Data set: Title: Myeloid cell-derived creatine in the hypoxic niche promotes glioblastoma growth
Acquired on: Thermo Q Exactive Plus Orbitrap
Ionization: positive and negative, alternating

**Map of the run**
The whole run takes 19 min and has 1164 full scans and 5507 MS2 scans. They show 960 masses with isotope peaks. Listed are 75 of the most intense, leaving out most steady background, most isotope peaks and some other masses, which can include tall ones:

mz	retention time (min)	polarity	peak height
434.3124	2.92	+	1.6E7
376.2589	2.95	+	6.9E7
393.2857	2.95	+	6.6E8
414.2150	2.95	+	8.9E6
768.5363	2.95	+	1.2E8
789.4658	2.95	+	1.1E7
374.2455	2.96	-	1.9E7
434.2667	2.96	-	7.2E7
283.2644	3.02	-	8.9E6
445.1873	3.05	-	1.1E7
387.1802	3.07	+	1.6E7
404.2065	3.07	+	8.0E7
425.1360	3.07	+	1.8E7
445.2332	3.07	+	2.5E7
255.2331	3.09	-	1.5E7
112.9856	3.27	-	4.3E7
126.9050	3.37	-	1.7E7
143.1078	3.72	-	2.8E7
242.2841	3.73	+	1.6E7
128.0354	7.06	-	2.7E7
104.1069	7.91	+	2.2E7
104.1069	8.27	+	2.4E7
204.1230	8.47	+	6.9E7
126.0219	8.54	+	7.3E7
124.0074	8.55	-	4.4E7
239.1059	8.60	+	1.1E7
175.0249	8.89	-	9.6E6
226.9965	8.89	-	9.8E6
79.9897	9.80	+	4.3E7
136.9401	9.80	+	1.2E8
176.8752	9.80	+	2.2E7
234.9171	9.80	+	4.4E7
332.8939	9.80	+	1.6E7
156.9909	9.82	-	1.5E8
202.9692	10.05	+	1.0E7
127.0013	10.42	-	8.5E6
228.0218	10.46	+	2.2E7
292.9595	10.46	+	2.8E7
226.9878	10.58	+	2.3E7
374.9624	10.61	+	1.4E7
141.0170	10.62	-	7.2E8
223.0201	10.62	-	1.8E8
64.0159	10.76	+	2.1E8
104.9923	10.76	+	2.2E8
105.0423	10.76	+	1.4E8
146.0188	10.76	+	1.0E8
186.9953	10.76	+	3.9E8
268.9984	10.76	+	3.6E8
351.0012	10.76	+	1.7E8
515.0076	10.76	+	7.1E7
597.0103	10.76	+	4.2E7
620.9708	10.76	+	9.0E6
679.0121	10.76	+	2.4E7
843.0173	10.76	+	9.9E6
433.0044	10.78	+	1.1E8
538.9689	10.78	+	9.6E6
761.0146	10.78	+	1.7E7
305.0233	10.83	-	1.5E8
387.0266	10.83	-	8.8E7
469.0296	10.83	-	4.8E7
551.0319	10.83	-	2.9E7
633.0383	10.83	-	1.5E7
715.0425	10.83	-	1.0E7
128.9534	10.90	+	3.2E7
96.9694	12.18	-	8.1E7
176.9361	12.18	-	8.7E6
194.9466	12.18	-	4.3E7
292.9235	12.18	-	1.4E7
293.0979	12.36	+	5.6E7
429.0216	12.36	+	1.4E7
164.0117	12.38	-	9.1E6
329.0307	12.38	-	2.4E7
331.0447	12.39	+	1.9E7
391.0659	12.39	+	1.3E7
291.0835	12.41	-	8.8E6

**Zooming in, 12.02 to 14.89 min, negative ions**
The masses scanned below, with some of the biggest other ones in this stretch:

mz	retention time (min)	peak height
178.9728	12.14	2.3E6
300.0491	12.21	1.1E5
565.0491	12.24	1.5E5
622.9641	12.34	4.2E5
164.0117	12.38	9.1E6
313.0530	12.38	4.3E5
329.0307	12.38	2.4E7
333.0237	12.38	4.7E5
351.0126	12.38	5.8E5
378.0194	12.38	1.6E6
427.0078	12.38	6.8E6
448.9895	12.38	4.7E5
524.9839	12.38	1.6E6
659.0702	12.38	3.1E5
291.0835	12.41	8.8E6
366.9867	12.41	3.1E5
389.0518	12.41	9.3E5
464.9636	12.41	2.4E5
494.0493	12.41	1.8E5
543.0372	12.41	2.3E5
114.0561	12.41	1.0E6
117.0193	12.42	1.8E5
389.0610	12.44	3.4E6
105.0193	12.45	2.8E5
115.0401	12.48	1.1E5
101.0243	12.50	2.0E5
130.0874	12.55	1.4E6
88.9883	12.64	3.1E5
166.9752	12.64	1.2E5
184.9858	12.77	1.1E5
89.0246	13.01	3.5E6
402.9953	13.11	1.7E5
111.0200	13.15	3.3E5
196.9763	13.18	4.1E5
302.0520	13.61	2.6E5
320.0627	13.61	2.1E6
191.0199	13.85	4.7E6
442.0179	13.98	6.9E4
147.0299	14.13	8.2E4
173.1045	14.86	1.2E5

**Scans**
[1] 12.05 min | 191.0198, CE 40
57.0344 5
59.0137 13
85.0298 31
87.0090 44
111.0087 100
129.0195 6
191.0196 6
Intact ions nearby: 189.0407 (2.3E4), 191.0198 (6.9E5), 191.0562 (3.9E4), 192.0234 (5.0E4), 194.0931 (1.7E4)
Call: Citric acid, C6H8O7, [M-H]-, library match (level 2). SMILES O=C(O)CC(O)(CC(=O)O)C(=O)O A positional isomer or stereoisomer could give the same spectrum. (Organic acids and derivatives > Carboxylic acids and derivatives).
Peak formulas, by exact mass: 57.0344 = C3H5O- (C3H2O6 lost) | 59.0137 = C2H3O2- acetate or sugar cross-ring ion | 85.0298 = C4H5O2- (C2H2O5 lost) | 87.0090 = C3H3O3- (C3H4O4 lost) | 111.0087 = C5H3O3- (CH4O4 lost) | 129.0195 = C5H5O4- (CH2O3 lost) | 191.0196 = C6H7O7- (precursor)

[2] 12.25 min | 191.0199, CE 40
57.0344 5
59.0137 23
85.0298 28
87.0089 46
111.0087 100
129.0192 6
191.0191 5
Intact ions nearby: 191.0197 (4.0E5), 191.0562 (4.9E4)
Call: [M-H]- of Citric acid (C6H8O7); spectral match. O=C(O)C(O)(CC(=O)O)CC(=O)O. (Organic acids and derivatives > Carboxylic acids and derivatives).
Peak formulas, by exact mass: 57.0344 = C3H5O- (C3H2O6 lost) | 59.0137 = C2H3O2- acetate or sugar cross-ring ion | 85.0298 = C4H5O2- (C2H2O5 lost) | 87.0089 = C3H3O3- (C3H4O4 lost) | 111.0087 = C5H3O3- (CH4O4 lost) | 129.0192 = C5H5O4- (CH2O3 lost) | 191.0191 = C6H7O7- (precursor)

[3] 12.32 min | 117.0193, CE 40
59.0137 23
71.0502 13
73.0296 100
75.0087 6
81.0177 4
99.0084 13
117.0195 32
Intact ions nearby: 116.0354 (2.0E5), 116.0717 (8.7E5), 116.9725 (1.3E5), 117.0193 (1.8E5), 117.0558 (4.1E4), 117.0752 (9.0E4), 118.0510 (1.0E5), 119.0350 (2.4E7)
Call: The ion is C4H5O4-. (p = 1.00).
Peak formulas, by exact mass: 59.0137 = C2H3O2- (C2H2O2 lost) | 73.0296 = C3H5O2- (CO2 lost) | 75.0087 = C2H3O3- (C2H2O lost) | 99.0084 = C4H3O3- (H2O lost) | 117.0195 = C4H5O4- (precursor)

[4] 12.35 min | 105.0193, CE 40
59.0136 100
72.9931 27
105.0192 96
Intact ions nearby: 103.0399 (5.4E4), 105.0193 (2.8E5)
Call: The ion is C3H5O4-. (p = 1.00). Likely class: Organooxygen compounds.
Peak formulas, by exact mass: 59.0136 = C2H3O2- (CH2O2 lost) | 72.9931 = C2HO3- (CH4O lost) | 105.0192 = C3H5O4- (precursor)

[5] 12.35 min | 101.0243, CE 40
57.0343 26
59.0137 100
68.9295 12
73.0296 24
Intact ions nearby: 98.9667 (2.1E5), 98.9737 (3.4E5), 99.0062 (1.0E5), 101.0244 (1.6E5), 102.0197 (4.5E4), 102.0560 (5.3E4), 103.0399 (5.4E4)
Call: C4H5O3-; most likely C4H6O3 as [M-H]-. No structure assigned. (p = 0.98).
Peak formulas, by exact mass: 57.0343 = C3H5O- (CO2 lost) | 59.0137 = C2H3O2- (C2H2O lost) | 73.0296 = C3H5O2- (CO lost)
Ranked candidates for C4H6O3 [M-H]-: 0.20 Acetic anhydride, CC(=O)OC(C)=O | 0.17 3,4-dihydroxybut-3-en-2-one, CC(=O)C(O)=CO | 0.04 Methyl pyruvate, COC(=O)C(C)=O | 0.59 other

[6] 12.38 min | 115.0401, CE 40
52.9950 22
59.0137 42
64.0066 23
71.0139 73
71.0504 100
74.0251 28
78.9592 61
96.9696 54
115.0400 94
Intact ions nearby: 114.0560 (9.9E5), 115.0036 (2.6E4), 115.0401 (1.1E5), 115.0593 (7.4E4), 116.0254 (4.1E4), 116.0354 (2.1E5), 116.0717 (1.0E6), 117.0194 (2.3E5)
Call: C5H7O3-; most likely C5H8O3 as [M-H]-. No structure assigned. (p = 0.95).
Peak formulas, by exact mass: 59.0137 = C2H3O2- (C3H4O lost) | 71.0139 = C3H3O2- (C2H4O lost) | 71.0504 = C4H7O- (CO2 lost) | 115.0400 = C5H7O3- (precursor)
Ranked candidates for C5H8O3 [M-H]-: 0.06 4-hydroxypent-2-enoic acid, CC(O)C=CC(=O)O | 0.04 5-oxopentanoate, O=CCCCC(=O)O | 0.04 4-methyloxetane-2-carboxylic acid, CC1CC(C(=O)O)O1 | 0.86 other

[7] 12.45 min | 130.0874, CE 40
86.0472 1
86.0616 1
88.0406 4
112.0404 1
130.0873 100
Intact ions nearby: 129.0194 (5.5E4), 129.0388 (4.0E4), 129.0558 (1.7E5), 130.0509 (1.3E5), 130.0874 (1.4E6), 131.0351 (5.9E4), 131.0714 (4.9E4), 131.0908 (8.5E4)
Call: The ion is C6H12NO2-. (p = 0.98).
Peak formulas, by exact mass: 86.0616 = C4H8NO- (C2H4O lost) | 88.0406 = C3H6NO2- (C3H6 lost) | 130.0873 = C6H12NO2- (precursor)

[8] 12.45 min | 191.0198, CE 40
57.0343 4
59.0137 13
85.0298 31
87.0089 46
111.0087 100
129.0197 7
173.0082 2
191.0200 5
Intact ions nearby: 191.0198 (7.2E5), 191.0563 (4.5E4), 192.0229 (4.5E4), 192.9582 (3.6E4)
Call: Level 2: Citric acid | C6H8O7 | [M-H]- | O=C(O)CC(O)(CC(=O)O)C(=O)O Regioisomers cannot be ruled out by MS2. Compound class: Organic acids and derivatives > Carboxylic acids and derivatives.
Peak formulas, by exact mass: 57.0343 = C3H5O- (C3H2O6 lost) | 85.0298 = C4H5O2- (C2H2O5 lost) | 87.0089 = C3H3O3- (C3H4O4 lost) | 111.0087 = C5H3O3- (CH4O4 lost) | 129.0197 = C5H5O4- (CH2O3 lost) | 173.0082 = C6H5O6- (H2O lost) | 191.0200 = C6H7O7- (precursor)

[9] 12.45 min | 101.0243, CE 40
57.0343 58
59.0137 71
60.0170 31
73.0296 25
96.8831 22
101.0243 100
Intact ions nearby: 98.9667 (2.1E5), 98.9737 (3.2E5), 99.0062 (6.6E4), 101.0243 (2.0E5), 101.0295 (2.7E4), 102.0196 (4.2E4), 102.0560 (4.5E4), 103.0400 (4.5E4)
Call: C4H5O3-; most likely C4H6O3 as [M-H]-. No structure assigned. (p = 0.97).
Peak formulas, by exact mass: 57.0343 = C3H5O- (CO2 lost) | 59.0137 = C2H3O2- (C2H2O lost) | 73.0296 = C3H5O2- (CO lost) | 101.0243 = C4H5O3- (precursor)
Ranked candidates for C4H6O3 [M-H]-: 0.04 2-Oxobutyric acid, CCC(=O)C(=O)O | 0.04 3-hydroxybut-2-enoic acid, CC(O)=CC(=O)O | 0.04 Methylmalonic acid semialdehyde, CC(C=O)C(=O)O | 0.88 other

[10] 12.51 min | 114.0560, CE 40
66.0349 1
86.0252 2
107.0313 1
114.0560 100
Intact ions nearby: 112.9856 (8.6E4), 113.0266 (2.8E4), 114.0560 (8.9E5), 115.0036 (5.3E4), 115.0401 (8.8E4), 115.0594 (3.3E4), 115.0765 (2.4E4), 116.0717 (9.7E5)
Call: C5H8NO2-; most likely C5H9NO2 as [M-H]-. No structure assigned. (p = 0.90).
Peak formulas, by exact mass: 66.0349 = C4H4N- (CH4O2 lost) | 86.0252 = C3H4NO2- (C2H4 lost) | 114.0560 = C5H8NO2- (precursor)

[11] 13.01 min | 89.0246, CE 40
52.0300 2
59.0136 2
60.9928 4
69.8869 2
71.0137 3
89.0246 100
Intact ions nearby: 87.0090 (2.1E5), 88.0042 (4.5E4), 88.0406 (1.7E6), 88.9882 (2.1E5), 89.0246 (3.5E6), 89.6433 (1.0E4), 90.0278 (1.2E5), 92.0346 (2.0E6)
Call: C3H5O3-; most likely C3H6O3 as [M-H]-. No structure assigned. (p = 0.90).
Peak formulas, by exact mass: 59.0136 = C2H3O2- (CH2O lost) | 60.9928 = CHO3- (C2H4 lost) | 71.0137 = C3H3O2- (H2O lost) | 89.0246 = C3H5O3- (precursor)
Ranked candidates for C3H6O3 [M-H]-: 0.36 Dihydroxyacetone, O=C(CO)CO | 0.06 Glyceraldehyde, O=CC(O)CO | 0.03 3-hydroxypropionic acid, O=C(O)CCO | 0.55 other

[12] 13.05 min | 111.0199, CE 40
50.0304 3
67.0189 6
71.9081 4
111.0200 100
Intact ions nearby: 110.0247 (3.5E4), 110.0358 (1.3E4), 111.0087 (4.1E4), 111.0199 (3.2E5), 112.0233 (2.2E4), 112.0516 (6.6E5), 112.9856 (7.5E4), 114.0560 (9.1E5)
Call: The ion is C4H3N2O2-.

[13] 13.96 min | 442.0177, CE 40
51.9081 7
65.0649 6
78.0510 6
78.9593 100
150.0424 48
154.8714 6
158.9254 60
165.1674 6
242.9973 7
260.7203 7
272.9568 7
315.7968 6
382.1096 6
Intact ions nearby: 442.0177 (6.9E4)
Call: [M-H]- of C10H15N5O11P2, probably Guanosine diphosphate, Nc1nc(=O)c2ncn(C3OC(COP(=O)(O)OP(=O)(O)O)C(O)C3O)c2[nH]1. (p = 0.81). Likely class: Purine nucleotides.
Peak formulas, by exact mass: 78.9593 = O3P- metaphosphate | 150.0424 = C5H4N5O- | 272.9568 = C5H7O9P2- (C5H7N5O2 lost)
Ranked candidates for C10H15N5O11P2 [M-H]-: 0.81 Guanosine diphosphate, Nc1nc(=O)c2ncn(C3OC(COP(=O)(O)OP(=O)(O)O)C(O)C3O)c2[nH]1 | 0.19 other

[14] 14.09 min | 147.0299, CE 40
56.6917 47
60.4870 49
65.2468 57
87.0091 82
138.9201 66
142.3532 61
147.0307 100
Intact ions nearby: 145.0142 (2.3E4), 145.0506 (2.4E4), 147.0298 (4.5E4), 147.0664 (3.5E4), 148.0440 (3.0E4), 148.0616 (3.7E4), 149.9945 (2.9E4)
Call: The ion is C5H7O5-. A better scan would help confirm this. Much of the strong signal is not assigned to this ion.

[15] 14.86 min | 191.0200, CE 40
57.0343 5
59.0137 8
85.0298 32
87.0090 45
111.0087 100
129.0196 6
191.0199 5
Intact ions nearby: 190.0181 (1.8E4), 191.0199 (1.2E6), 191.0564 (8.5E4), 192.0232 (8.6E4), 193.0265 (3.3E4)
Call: [M-H]- of Citric acid (C6H8O7); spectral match. O=C(O)CC(O)(CC(=O)O)C(=O)O. Class: Organic acids and derivatives / Carboxylic acids and derivatives.
Peak formulas, by exact mass: 57.0343 = C3H5O- (C3H2O6 lost) | 59.0137 = C2H3O2- acetate or sugar cross-ring ion | 85.0298 = C4H5O2- (C2H2O5 lost) | 87.0090 = C3H3O3- (C3H4O4 lost) | 111.0087 = C5H3O3- (CH4O4 lost) | 129.0196 = C5H5O4- (CH2O3 lost) | 191.0199 = C6H7O7- (precursor)

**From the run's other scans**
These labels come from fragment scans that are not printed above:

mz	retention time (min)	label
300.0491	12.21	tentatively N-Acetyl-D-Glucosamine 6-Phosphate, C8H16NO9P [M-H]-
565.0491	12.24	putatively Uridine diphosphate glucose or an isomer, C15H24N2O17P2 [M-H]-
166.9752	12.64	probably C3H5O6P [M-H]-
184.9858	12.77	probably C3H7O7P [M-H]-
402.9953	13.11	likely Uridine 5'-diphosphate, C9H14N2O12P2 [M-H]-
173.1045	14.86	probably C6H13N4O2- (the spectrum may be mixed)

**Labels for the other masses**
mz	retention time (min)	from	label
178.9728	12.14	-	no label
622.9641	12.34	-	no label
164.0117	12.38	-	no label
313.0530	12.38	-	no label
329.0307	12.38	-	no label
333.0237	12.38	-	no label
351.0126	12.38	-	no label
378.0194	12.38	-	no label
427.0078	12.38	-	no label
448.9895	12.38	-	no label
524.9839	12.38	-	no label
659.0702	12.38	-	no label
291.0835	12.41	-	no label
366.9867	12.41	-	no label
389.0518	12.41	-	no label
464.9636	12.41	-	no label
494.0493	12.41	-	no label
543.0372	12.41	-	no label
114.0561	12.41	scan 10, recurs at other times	probably C5H9NO2 [M-H]- (perhaps background, or a peak's tail)
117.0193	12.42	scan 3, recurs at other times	C4H5O4- (perhaps background, or a peak's tail)
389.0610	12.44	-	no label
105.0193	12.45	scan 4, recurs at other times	C3H5O4- (perhaps background, or a peak's tail)
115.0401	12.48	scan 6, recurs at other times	probably C5H8O3 [M-H]- (perhaps background, or a peak's tail)
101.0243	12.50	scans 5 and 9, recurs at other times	probably C4H6O3 [M-H]- (perhaps background, or a peak's tail)
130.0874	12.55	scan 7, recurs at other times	C6H12NO2- (perhaps background, or a peak's tail)
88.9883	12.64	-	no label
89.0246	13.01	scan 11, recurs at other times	probably C3H6O3 [M-H]- (perhaps background, or a peak's tail)
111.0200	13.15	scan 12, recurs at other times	probably C4H3N2O2- (perhaps background, or a peak's tail)
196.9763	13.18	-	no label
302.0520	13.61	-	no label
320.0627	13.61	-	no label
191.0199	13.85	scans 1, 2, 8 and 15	putatively Citric acid, C6H8O7 [M-H]-
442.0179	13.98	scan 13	likely Guanosine diphosphate, C10H15N5O11P2 [M-H]-
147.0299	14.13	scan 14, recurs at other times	probably C5H7O5- (the spectrum may be mixed) (perhaps background, or a peak's tail)